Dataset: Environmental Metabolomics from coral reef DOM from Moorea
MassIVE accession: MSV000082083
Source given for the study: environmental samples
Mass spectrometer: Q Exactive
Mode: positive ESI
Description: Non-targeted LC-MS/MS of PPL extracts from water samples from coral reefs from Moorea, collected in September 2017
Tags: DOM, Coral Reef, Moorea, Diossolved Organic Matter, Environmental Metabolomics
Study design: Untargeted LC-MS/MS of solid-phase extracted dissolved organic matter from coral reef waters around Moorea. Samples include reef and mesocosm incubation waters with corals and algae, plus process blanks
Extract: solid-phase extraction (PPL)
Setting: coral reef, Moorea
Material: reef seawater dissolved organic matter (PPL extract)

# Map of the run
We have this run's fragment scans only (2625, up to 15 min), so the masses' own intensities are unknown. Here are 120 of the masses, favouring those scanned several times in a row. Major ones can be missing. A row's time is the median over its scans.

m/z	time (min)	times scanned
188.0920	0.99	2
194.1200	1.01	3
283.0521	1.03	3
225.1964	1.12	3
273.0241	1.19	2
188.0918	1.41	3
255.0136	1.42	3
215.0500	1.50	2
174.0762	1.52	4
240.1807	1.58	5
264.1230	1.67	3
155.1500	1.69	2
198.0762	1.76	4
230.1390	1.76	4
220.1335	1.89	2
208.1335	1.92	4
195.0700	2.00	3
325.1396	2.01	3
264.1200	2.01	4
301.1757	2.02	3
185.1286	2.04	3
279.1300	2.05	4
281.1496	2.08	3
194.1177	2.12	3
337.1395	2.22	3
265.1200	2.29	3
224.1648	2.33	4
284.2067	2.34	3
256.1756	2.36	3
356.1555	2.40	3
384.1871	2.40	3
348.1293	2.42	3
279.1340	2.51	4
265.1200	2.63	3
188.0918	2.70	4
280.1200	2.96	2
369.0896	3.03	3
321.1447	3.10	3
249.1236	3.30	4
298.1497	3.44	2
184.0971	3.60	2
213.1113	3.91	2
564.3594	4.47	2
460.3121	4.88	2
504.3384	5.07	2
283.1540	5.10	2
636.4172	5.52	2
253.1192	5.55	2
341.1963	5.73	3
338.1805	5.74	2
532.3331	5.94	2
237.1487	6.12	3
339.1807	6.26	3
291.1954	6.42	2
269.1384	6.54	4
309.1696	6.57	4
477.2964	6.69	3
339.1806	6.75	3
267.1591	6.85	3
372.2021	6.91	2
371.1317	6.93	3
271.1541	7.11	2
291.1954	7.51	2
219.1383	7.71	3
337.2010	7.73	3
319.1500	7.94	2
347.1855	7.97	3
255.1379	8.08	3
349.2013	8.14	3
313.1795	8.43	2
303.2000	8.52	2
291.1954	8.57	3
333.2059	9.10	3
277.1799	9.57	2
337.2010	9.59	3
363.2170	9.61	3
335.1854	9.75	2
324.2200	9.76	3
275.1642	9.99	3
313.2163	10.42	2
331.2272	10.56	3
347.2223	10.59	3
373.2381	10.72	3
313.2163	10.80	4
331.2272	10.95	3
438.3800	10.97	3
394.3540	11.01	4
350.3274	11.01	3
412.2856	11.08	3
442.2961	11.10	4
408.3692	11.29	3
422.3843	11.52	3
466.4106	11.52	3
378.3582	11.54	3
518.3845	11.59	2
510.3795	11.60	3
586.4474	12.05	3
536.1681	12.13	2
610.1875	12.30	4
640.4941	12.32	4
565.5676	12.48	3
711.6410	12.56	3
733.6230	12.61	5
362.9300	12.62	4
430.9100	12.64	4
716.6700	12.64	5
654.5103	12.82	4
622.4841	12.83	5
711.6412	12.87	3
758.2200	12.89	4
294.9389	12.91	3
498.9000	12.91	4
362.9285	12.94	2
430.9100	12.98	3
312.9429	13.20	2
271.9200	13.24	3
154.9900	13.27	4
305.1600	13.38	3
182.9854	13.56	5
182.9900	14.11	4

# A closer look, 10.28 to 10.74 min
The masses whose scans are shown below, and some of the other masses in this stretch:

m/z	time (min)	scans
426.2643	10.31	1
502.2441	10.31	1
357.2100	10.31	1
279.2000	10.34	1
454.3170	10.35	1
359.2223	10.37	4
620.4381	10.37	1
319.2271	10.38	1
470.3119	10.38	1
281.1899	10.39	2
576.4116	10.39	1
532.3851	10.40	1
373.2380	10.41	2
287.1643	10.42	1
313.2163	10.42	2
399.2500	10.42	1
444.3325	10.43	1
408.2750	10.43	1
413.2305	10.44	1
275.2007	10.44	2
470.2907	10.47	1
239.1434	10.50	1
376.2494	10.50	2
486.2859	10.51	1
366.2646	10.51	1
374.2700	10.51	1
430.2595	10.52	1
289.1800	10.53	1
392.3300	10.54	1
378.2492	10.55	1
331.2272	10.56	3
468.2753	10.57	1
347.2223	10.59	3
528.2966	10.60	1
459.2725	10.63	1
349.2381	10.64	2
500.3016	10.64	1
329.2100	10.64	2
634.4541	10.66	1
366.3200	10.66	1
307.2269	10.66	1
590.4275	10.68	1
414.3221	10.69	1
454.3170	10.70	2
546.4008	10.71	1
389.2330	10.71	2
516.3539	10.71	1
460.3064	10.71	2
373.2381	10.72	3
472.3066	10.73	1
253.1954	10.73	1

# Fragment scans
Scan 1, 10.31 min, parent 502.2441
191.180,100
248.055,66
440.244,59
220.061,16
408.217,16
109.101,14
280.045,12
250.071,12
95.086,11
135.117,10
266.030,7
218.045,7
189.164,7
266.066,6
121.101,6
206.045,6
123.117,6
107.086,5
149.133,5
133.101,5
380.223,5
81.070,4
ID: The ion is C27H36NO8+.
Annotated peaks: 81.070 = C6H9+ | 95.086 = C7H11+ | 107.086 = C8H11+ | 109.101 = C8H13+ | 121.101 = C9H13+ | 123.117 = C9H15+ | 133.101 = C10H13+ | 135.117 = C10H15+ | 149.133 = C11H17+ | 189.164 = C14H21+ | 191.180 = C14H23+ | 206.045 = C10H8NO4+ | 218.045 = C11H8NO4+ | 220.061 = C11H10NO4+ | 248.055 = C12H10NO5+ | 250.071 = C12H12NO5+ | 266.030 = C11H8NO7+ | 266.066 = C12H12NO6+ | 280.045 = C12H10NO7+ | 380.223 = C24H30NO3+ | 408.217 = C25H30NO4+ | 440.244 = C26H34NO5+

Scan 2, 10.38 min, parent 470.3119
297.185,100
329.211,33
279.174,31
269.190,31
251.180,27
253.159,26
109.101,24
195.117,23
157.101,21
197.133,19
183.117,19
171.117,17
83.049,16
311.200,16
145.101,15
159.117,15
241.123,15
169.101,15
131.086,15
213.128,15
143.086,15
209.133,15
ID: Ion formula probably C25H44NO7+.
Annotated peaks: 83.049 = C5H7O+ | 109.101 = C8H13+ | 143.086 = C11H11+ | 157.101 = C12H13+ | 159.117 = C12H15+ | 169.101 = C13H13+ | 171.117 = C13H15+ | 183.117 = C14H15+ | 195.117 = C15H15+ | 197.133 = C15H17+ | 209.133 = C16H17+ | 213.128 = C15H17O+ | 241.123 = C16H17O2+ | 251.180 = C19H23+ | 253.159 = C18H21O+

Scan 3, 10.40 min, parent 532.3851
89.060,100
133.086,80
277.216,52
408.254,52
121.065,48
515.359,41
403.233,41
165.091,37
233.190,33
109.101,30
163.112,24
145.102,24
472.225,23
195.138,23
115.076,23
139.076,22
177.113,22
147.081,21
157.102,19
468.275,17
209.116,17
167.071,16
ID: Tentatively CC(C)(C)CC(C)(C)c1ccc(OCCOCCOCCOCCOCCOCCOCCO)cc1 (C28H50O8, [M+NH4]+).
Annotated peaks: 109.101 = C8H13+ | 115.076 = C6H11O2+ | 121.065 = C8H9O+ | 139.076 = C8H11O2+ | 147.081 = C10H11O+ | 157.102 = C12H13+ | 163.112 = C11H15O+ | 165.091 = C10H13O2+ | 167.071 = C9H11O3+ | 195.138 = C12H19O2+ | 233.190 = C16H25O+ | 277.216 = C18H29O2+ | 403.233 = C20H35O8+ | 515.359 = C28H51O8+
Ranked candidates for C28H50O8 [M+NH4]+: CC(C)(C)CC(C)(C)c1ccc(OCCOCCOCCOCCOCCOCCOCCO)cc1: 0.64 | CCCCCCCCc1ccc(OCCOCCOCCOCCOCCOCCOCCO)cc1: 0.06 | CCCCCC(C)(C)c1ccc(OCCOCCOCCOCCOCCOCCOCCO)cc1: 0.03 | something else: 0.27

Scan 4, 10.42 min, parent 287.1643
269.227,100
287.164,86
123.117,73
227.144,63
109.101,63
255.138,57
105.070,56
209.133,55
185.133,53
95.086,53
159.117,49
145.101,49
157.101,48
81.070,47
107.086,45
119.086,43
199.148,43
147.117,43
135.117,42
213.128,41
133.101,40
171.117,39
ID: Ion formula probably C18H23O3+.
Annotated peaks: 81.070 = C6H9+ | 95.086 = C7H11+ | 105.070 = C8H9+ | 107.086 = C8H11+ | 109.101 = C8H13+ | 119.086 = C9H11+ | 123.117 = C9H15+ | 133.101 = C10H13+ | 135.117 = C10H15+ | 147.117 = C11H15+ | 157.101 = C12H13+ | 159.117 = C12H15+ | 171.117 = C13H15+ | 185.133 = C14H17+ | 199.148 = C15H19+ | 209.133 = C16H17+ | 213.128 = C15H17O+ | 227.144 = C16H19O+ | 255.138 = C17H19O2+ | 287.164 = C18H23O3+ (precursor)

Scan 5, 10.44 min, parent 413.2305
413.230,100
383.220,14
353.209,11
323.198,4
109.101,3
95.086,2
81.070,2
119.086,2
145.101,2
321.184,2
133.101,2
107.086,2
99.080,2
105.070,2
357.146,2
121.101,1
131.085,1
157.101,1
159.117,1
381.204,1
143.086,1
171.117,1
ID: C23H34NaO5+; most likely C23H34O5 as [M+Na]+. No structure assigned.
Annotated peaks: 81.070 = C6H9+ | 95.086 = C7H11+ | 99.080 = C6H11O+ | 105.070 = C8H9+ | 107.086 = C8H11+ | 109.101 = C8H13+ | 119.086 = C9H11+ | 121.101 = C9H13+ | 133.101 = C10H13+ | 143.086 = C11H11+ | 157.101 = C12H13+ | 159.117 = C12H15+ | 171.117 = C13H15+ | 323.198 = C20H28NaO2+ | 353.209 = C21H30NaO3+ | 381.204 = C22H30NaO4+ | 383.220 = C22H32NaO4+ | 413.230 = C23H34NaO5+ (precursor)

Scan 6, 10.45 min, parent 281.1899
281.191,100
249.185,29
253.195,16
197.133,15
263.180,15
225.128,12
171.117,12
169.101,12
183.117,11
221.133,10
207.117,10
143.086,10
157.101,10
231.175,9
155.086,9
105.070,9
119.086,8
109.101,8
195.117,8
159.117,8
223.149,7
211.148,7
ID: The ion is C20H25O+.
Annotated peaks: 105.070 = C8H9+ | 109.101 = C8H13+ | 119.086 = C9H11+ | 143.086 = C11H11+ | 155.086 = C12H11+ | 157.101 = C12H13+ | 159.117 = C12H15+ | 169.101 = C13H13+ | 171.117 = C13H15+ | 183.117 = C14H15+ | 195.117 = C15H15+ | 197.133 = C15H17+ | 207.117 = C16H15+ | 211.148 = C16H19+ | 221.133 = C17H17+ | 223.149 = C17H19+ | 225.128 = C16H17O+ | 231.175 = C16H23O+ | 253.195 = C19H25+ | 263.180 = C20H23+ | 281.191 = C20H25O+ (precursor)

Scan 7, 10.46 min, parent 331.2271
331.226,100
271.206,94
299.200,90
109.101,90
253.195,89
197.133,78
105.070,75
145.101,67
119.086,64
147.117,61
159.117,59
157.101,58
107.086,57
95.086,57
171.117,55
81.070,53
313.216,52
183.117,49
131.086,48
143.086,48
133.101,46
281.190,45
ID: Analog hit: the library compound | CC1(C(=O)O)CCCC2(C)C1CCC13CC(CCC21)C1(CO)OC31 | [M+H-H2O]+ | delta +14.0157 | +CH2. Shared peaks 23, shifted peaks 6. Ion formula C21H31O3+. Treat the relationship as a lead only.
Annotated peaks: 81.070 = C6H9+ | 95.086 = C7H11+ | 105.070 = C8H9+ | 107.086 = C8H11+ | 109.101 = C8H13+ | 119.086 = C9H11+ | 133.101 = C10H13+ | 143.086 = C11H11+ | 147.117 = C11H15+ | 157.101 = C12H13+ | 159.117 = C12H15+ | 171.117 = C13H15+ | 183.117 = C14H15+ | 197.133 = C15H17+ | 253.195 = C19H25+ | 271.206 = C19H27O+ | 281.190 = C20H25O+ | 299.200 = C20H27O2+ | 313.216 = C21H29O2+ | 331.226 = C21H31O3+ (precursor)

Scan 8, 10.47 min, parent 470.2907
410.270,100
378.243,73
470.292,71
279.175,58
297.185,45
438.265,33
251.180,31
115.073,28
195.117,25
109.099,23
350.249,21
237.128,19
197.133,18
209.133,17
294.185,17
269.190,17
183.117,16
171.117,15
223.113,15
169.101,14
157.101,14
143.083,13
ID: The ion is C28H40NO5+.
Annotated peaks: 157.101 = C12H13+ | 169.101 = C13H13+ | 171.117 = C13H15+ | 183.117 = C14H15+ | 195.117 = C15H15+ | 197.133 = C15H17+ | 209.133 = C16H17+ | 223.113 = C16H15O+ | 237.128 = C17H17O+ | 251.180 = C19H23+ | 269.190 = C19H25O+ | 279.175 = C20H23O+ | 294.185 = C20H24NO+ | 297.185 = C20H25O2+ | 350.249 = C24H32NO+ | 378.243 = C25H32NO2+ | 410.270 = C26H36NO3+ | 438.265 = C27H36NO4+ | 470.292 = C28H40NO5+ (precursor)

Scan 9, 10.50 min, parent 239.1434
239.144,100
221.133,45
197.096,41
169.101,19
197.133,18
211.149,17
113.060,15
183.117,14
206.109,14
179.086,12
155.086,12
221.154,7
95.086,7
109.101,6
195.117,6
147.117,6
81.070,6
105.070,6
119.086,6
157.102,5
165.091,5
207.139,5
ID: The ion is C17H19O+.
Annotated peaks: 81.070 = C6H9+ | 95.086 = C7H11+ | 105.070 = C8H9+ | 109.101 = C8H13+ | 119.086 = C9H11+ | 147.117 = C11H15+ | 155.086 = C12H11+ | 157.102 = C12H13+ | 169.101 = C13H13+ | 179.086 = C14H11+ | 183.117 = C14H15+ | 195.117 = C15H15+ | 197.096 = C14H13O+ | 197.133 = C15H17+ | 206.109 = C16H14+• | 211.149 = C16H19+ | 221.133 = C17H17+ | 239.144 = C17H19O+ (precursor)

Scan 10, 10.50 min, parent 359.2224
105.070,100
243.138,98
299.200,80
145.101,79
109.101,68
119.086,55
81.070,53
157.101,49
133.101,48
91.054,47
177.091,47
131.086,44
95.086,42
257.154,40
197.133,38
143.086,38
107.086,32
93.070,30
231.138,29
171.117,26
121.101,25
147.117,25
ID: The ion is C22H31O4+.
Annotated peaks: 81.070 = C6H9+ | 91.054 = C7H7+ | 93.070 = C7H9+ | 95.086 = C7H11+ | 105.070 = C8H9+ | 107.086 = C8H11+ | 109.101 = C8H13+ | 119.086 = C9H11+ | 121.101 = C9H13+ | 133.101 = C10H13+ | 143.086 = C11H11+ | 147.117 = C11H15+ | 157.101 = C12H13+ | 171.117 = C13H15+ | 177.091 = C11H13O2+ | 197.133 = C15H17+ | 231.138 = C15H19O2+ | 243.138 = C16H19O2+ | 257.154 = C17H21O2+ | 299.200 = C20H27O2+

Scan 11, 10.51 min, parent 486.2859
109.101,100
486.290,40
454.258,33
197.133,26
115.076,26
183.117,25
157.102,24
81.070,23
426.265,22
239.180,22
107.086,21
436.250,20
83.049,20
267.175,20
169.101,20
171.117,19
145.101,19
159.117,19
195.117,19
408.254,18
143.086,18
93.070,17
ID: The ion is C28H40NO6+. This scan alone may not settle the call.
Annotated peaks: 81.070 = C6H9+ | 83.049 = C5H7O+ | 93.070 = C7H9+ | 107.086 = C8H11+ | 109.101 = C8H13+ | 115.076 = C6H11O2+ | 143.086 = C11H11+ | 157.102 = C12H13+ | 159.117 = C12H15+ | 169.101 = C13H13+ | 171.117 = C13H15+ | 183.117 = C14H15+ | 195.117 = C15H15+ | 197.133 = C15H17+ | 239.180 = C18H23+ | 267.175 = C19H23O+ | 408.254 = C26H34NO3+ | 426.265 = C26H36NO4+ | 436.250 = C27H34NO4+ | 486.290 = C28H40NO6+ (precursor)

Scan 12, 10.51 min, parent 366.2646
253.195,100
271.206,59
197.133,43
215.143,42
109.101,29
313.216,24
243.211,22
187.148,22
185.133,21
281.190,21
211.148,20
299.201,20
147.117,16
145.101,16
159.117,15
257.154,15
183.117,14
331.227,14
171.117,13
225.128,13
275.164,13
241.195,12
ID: C21H36NO4+; most likely C21H32O4 as [M+NH4]+. No structure assigned.
Annotated peaks: 109.101 = C8H13+ | 147.117 = C11H15+ | 159.117 = C12H15+ | 171.117 = C13H15+ | 183.117 = C14H15+ | 185.133 = C14H17+ | 187.148 = C14H19+ | 197.133 = C15H17+ | 241.195 = C18H25+ | 243.211 = C18H27+ | 253.195 = C19H25+ | 271.206 = C19H27O+ | 281.190 = C20H25O+ | 299.201 = C20H27O2+ | 313.216 = C21H29O2+ | 331.227 = C21H31O3+

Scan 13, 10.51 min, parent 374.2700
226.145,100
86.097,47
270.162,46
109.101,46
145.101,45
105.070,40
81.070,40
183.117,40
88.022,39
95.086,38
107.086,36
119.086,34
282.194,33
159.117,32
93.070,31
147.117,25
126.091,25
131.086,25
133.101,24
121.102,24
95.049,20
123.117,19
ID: C23H36NO3+; most likely C23H35NO3 as [M+H]+. No structure assigned.
Annotated peaks: 81.070 = C6H9+ | 86.097 = C5H12N+ | 93.070 = C7H9+ | 95.049 = C6H7O+ | 95.086 = C7H11+ | 105.070 = C8H9+ | 107.086 = C8H11+ | 109.101 = C8H13+ | 119.086 = C9H11+ | 121.102 = C9H13+ | 123.117 = C9H15+ | 126.091 = C7H12NO+ | 133.101 = C10H13+ | 147.117 = C11H15+ | 159.117 = C12H15+ | 183.117 = C14H15+ | 270.162 = C18H22O2+•

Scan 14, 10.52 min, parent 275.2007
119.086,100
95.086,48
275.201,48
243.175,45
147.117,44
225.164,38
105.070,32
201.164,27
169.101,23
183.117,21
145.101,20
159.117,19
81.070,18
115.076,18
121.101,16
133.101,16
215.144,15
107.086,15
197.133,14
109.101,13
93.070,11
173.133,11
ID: The ion is C18H27O2+.
Annotated peaks: 81.070 = C6H9+ | 93.070 = C7H9+ | 95.086 = C7H11+ | 105.070 = C8H9+ | 107.086 = C8H11+ | 109.101 = C8H13+ | 115.076 = C6H11O2+ | 119.086 = C9H11+ | 121.101 = C9H13+ | 133.101 = C10H13+ | 147.117 = C11H15+ | 159.117 = C12H15+ | 173.133 = C13H17+ | 197.133 = C15H17+ | 201.164 = C15H21+ | 215.144 = C15H19O+ | 225.164 = C17H21+ | 243.175 = C17H23O+ | 275.201 = C18H27O2+ (precursor)

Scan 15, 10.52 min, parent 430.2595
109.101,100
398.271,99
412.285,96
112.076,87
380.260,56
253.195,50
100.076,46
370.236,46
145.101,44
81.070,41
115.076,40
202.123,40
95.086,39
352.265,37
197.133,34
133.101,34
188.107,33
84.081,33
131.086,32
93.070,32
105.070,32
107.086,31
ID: Ion formula probably C25H36NO5+. Another ion of the same compound would help confirm this.
Annotated peaks: 81.070 = C6H9+ | 84.081 = C5H10N+ | 93.070 = C7H9+ | 95.086 = C7H11+ | 100.076 = C5H10NO+ | 105.070 = C8H9+ | 107.086 = C8H11+ | 109.101 = C8H13+ | 112.076 = C6H10NO+ | 115.076 = C6H11O2+ | 133.101 = C10H13+ | 188.107 = C12H14NO+ | 197.133 = C15H17+ | 202.123 = C13H16NO+ | 253.195 = C19H25+ | 352.265 = C24H34NO+

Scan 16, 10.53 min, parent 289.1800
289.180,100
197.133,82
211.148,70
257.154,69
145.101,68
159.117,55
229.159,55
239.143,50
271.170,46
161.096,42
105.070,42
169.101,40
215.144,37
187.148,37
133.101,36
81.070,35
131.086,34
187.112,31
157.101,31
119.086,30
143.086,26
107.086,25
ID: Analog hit: 7-hydroxy-1,4a-dimethyl-9-oxo-7-propan-2-yl-2,3,4,4b,5,6,10,10a-octahydrophenanthrene-1-carboxylic acid | CC(C)C1(O)C=C2C(=O)CC3C(C)(C(=O)O)CCCC3(C)C2CC1 | [M+H-H2O]+ | delta -28.0313 | -C2H4. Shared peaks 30, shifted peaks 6. That gives C18H25O3+. Treat the relationship as a lead only.
Annotated peaks: 81.070 = C6H9+ | 105.070 = C8H9+ | 107.086 = C8H11+ | 119.086 = C9H11+ | 133.101 = C10H13+ | 143.086 = C11H11+ | 157.101 = C12H13+ | 159.117 = C12H15+ | 161.096 = C11H13O+ | 169.101 = C13H13+ | 187.112 = C13H15O+ | 187.148 = C14H19+ | 197.133 = C15H17+ | 211.148 = C16H19+ | 215.144 = C15H19O+ | 271.170 = C18H23O2+ | 289.180 = C18H25O3+ (precursor)

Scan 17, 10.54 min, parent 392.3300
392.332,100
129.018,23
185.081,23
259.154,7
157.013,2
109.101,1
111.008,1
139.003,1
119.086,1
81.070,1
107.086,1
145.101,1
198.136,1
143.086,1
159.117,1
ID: Fragments with one fitting formula: 157.013 C6H5O5+, 129.018 C5H5O4+, 109.101 C8H13+.

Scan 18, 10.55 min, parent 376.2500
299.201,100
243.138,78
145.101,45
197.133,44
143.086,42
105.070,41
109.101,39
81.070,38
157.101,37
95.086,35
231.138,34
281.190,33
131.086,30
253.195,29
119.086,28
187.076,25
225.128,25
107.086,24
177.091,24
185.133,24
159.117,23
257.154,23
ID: C22H34NO4+; most likely C22H30O4 as [M+NH4]+. No structure assigned.
Annotated peaks: 81.070 = C6H9+ | 95.086 = C7H11+ | 105.070 = C8H9+ | 107.086 = C8H11+ | 109.101 = C8H13+ | 119.086 = C9H11+ | 143.086 = C11H11+ | 157.101 = C12H13+ | 159.117 = C12H15+ | 177.091 = C11H13O2+ | 185.133 = C14H17+ | 187.076 = C12H11O2+ | 197.133 = C15H17+ | 231.138 = C15H19O2+ | 243.138 = C16H19O2+ | 253.195 = C19H25+ | 257.154 = C17H21O2+ | 281.190 = C20H25O+ | 299.201 = C20H27O2+

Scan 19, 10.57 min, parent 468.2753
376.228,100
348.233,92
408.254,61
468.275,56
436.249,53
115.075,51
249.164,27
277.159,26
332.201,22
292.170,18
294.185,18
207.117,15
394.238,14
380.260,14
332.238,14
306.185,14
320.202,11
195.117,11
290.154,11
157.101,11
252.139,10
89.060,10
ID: The ion is C28H38NO5+.
Annotated peaks: 115.075 = C6H11O2+ | 157.101 = C12H13+ | 195.117 = C15H15+ | 207.117 = C16H15+ | 249.164 = C19H21+ | 252.139 = C17H18NO+ | 277.159 = C20H21O+ | 290.154 = C20H20NO+ | 292.170 = C20H22NO+ | 294.185 = C20H24NO+ | 306.185 = C21H24NO+ | 320.202 = C22H26NO+ | 332.201 = C23H26NO+ | 332.238 = C24H30N+ | 348.233 = C24H30NO+ | 376.228 = C25H30NO2+ | 380.260 = C25H34NO2+ | 394.238 = C25H32NO3+ | 408.254 = C26H34NO3+ | 436.249 = C27H34NO4+ | 468.275 = C28H38NO5+ (precursor)

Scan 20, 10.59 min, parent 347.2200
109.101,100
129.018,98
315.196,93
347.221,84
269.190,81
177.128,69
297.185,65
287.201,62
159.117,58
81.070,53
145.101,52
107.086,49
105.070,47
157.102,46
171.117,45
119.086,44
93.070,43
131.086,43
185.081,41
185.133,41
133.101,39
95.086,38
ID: Ion formula probably C19H32NaO4+. Another ion of the same compound would help confirm this.
Annotated peaks: 81.070 = C6H9+ | 93.070 = C7H9+ | 95.086 = C7H11+ | 105.070 = C8H9+ | 107.086 = C8H11+ | 109.101 = C8H13+ | 119.086 = C9H11+ | 129.018 = C5H5O4+ | 133.101 = C10H13+ | 157.102 = C12H13+ | 159.117 = C12H15+ | 171.117 = C13H15+ | 177.128 = C12H17O+ | 185.081 = C9H13O4+ | 185.133 = C14H17+ | 269.190 = C19H25O+ | 287.201 = C19H27O2+ | 347.221 = C19H32NaO4+ (precursor)

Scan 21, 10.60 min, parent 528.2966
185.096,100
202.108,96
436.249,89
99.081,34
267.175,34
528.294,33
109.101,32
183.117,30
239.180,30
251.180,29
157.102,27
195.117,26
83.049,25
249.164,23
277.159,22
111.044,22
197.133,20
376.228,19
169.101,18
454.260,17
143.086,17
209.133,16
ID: Ion formula probably C30H42NO7+.
Annotated peaks: 83.049 = C5H7O+ | 99.081 = C6H11O+ | 109.101 = C8H13+ | 111.044 = C6H7O2+ | 143.086 = C11H11+ | 157.102 = C12H13+ | 169.101 = C13H13+ | 183.117 = C14H15+ | 185.096 = C13H13O+ | 195.117 = C15H15+ | 197.133 = C15H17+ | 202.108 = C9H16NO4+ | 209.133 = C16H17+ | 239.180 = C18H23+ | 249.164 = C19H21+ | 251.180 = C19H23+ | 267.175 = C19H23O+ | 277.159 = C20H21O+ | 376.228 = C25H30NO2+ | 436.249 = C27H34NO4+ | 454.260 = C27H36NO5+ | 528.294 = C30H42NO7+ (precursor)

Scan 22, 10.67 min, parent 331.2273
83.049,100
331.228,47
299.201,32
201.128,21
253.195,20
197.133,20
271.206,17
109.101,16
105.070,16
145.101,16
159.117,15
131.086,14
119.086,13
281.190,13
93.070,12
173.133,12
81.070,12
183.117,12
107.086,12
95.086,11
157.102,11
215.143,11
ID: Appears at about the same time as scan 12, and together they fit one molecule, C21H32O4, as [M+NH4]+ there and [M+H-H2O]+ here. The ion is then C21H31O3+.
Annotated peaks: 81.070 = C6H9+ | 83.049 = C5H7O+ | 93.070 = C7H9+ | 95.086 = C7H11+ | 105.070 = C8H9+ | 107.086 = C8H11+ | 109.101 = C8H13+ | 119.086 = C9H11+ | 157.102 = C12H13+ | 159.117 = C12H15+ | 173.133 = C13H17+ | 183.117 = C14H15+ | 197.133 = C15H17+ | 201.128 = C14H17O+ | 215.143 = C15H19O+ | 253.195 = C19H25+ | 271.206 = C19H27O+ | 281.190 = C20H25O+ | 299.201 = C20H27O2+ | 331.228 = C21H31O3+ (precursor)

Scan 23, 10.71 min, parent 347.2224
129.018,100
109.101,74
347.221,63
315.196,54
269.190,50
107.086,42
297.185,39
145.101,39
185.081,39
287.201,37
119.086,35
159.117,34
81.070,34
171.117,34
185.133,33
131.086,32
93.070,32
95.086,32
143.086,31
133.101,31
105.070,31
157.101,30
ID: The ion is C21H31O4+.
Annotated peaks: 81.070 = C6H9+ | 93.070 = C7H9+ | 95.086 = C7H11+ | 105.070 = C8H9+ | 107.086 = C8H11+ | 109.101 = C8H13+ | 119.086 = C9H11+ | 129.018 = C5H5O4+ | 133.101 = C10H13+ | 143.086 = C11H11+ | 157.101 = C12H13+ | 159.117 = C12H15+ | 171.117 = C13H15+ | 185.081 = C9H13O4+ | 185.133 = C14H17+ | 269.190 = C19H25O+ | 287.201 = C19H27O2+ | 297.185 = C20H25O2+ | 315.196 = C20H27O3+ | 347.221 = C21H31O4+ (precursor)

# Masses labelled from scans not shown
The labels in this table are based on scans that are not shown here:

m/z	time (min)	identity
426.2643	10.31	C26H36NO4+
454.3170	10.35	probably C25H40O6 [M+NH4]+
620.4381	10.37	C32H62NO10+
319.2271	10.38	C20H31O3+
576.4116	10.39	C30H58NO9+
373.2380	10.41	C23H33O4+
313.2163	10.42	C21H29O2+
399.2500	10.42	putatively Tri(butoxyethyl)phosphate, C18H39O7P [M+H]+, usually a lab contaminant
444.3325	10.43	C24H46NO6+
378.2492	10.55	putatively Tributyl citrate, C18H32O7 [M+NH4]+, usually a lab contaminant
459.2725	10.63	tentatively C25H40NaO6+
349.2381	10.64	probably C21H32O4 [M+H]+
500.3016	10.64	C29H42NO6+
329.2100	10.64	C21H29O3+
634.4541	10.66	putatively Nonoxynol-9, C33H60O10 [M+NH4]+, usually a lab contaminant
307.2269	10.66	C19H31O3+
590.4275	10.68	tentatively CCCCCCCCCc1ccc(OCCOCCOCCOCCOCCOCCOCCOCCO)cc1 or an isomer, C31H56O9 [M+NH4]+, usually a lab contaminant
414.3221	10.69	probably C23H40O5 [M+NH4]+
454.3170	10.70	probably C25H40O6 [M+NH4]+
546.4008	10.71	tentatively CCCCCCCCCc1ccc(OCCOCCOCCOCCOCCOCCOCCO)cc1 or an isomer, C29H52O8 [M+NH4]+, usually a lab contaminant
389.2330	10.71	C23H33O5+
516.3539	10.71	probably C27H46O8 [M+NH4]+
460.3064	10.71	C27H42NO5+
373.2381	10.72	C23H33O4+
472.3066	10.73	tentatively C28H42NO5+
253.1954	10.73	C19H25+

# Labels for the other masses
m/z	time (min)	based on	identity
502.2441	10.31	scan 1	C27H36NO8+
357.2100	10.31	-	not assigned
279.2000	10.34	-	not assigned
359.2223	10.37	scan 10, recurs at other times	C22H31O4+ (perhaps background, or a peak's tail)
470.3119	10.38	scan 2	tentatively C25H44NO7+
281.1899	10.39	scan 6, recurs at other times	C20H25O+ (perhaps background, or a peak's tail)
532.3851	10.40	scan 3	tentatively CC(C)(C)CC(C)(C)c1ccc(OCCOCCOCCOCCOCCOCCOCCO)cc1, C28H50O8 [M+NH4]+, usually a lab contaminant
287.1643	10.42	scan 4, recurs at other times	tentatively C18H23O3+ (perhaps background, or a peak's tail)
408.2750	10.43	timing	probably [M+NH4]+ of the molecule that gives 413.2305 (C23H34O5)
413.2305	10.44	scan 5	probably C23H34O5 [M+Na]+
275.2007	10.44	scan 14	C18H27O2+
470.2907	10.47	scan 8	C28H40NO5+
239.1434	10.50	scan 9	C17H19O+
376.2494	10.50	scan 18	probably C22H30O4 [M+NH4]+
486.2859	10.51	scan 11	probably C28H40NO6+
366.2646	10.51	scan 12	probably C21H32O4 [M+NH4]+
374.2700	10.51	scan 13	probably C23H35NO3 [M+H]+
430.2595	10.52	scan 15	tentatively C25H36NO5+
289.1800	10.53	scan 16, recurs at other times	C18H25O3+ (perhaps background, or a peak's tail)
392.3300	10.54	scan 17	not assigned
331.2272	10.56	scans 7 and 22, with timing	probably [M+H-H2O]+ of the molecule that gives 366.2646 (C21H32O4)
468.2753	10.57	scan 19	C28H38NO5+
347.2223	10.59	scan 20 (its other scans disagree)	tentatively C19H32NaO4+
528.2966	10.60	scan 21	tentatively C30H42NO7+
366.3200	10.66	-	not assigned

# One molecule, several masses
- At 10.44 min, 2 masses probably come from one molecule, C23H34O5: 413.2305 [M+Na]+ and 408.2750 [M+NH4]+.
- At 10.51 min, 2 masses probably come from one molecule, C21H32O4: 366.2646 [M+NH4]+ and 331.2272 [M+H-H2O]+.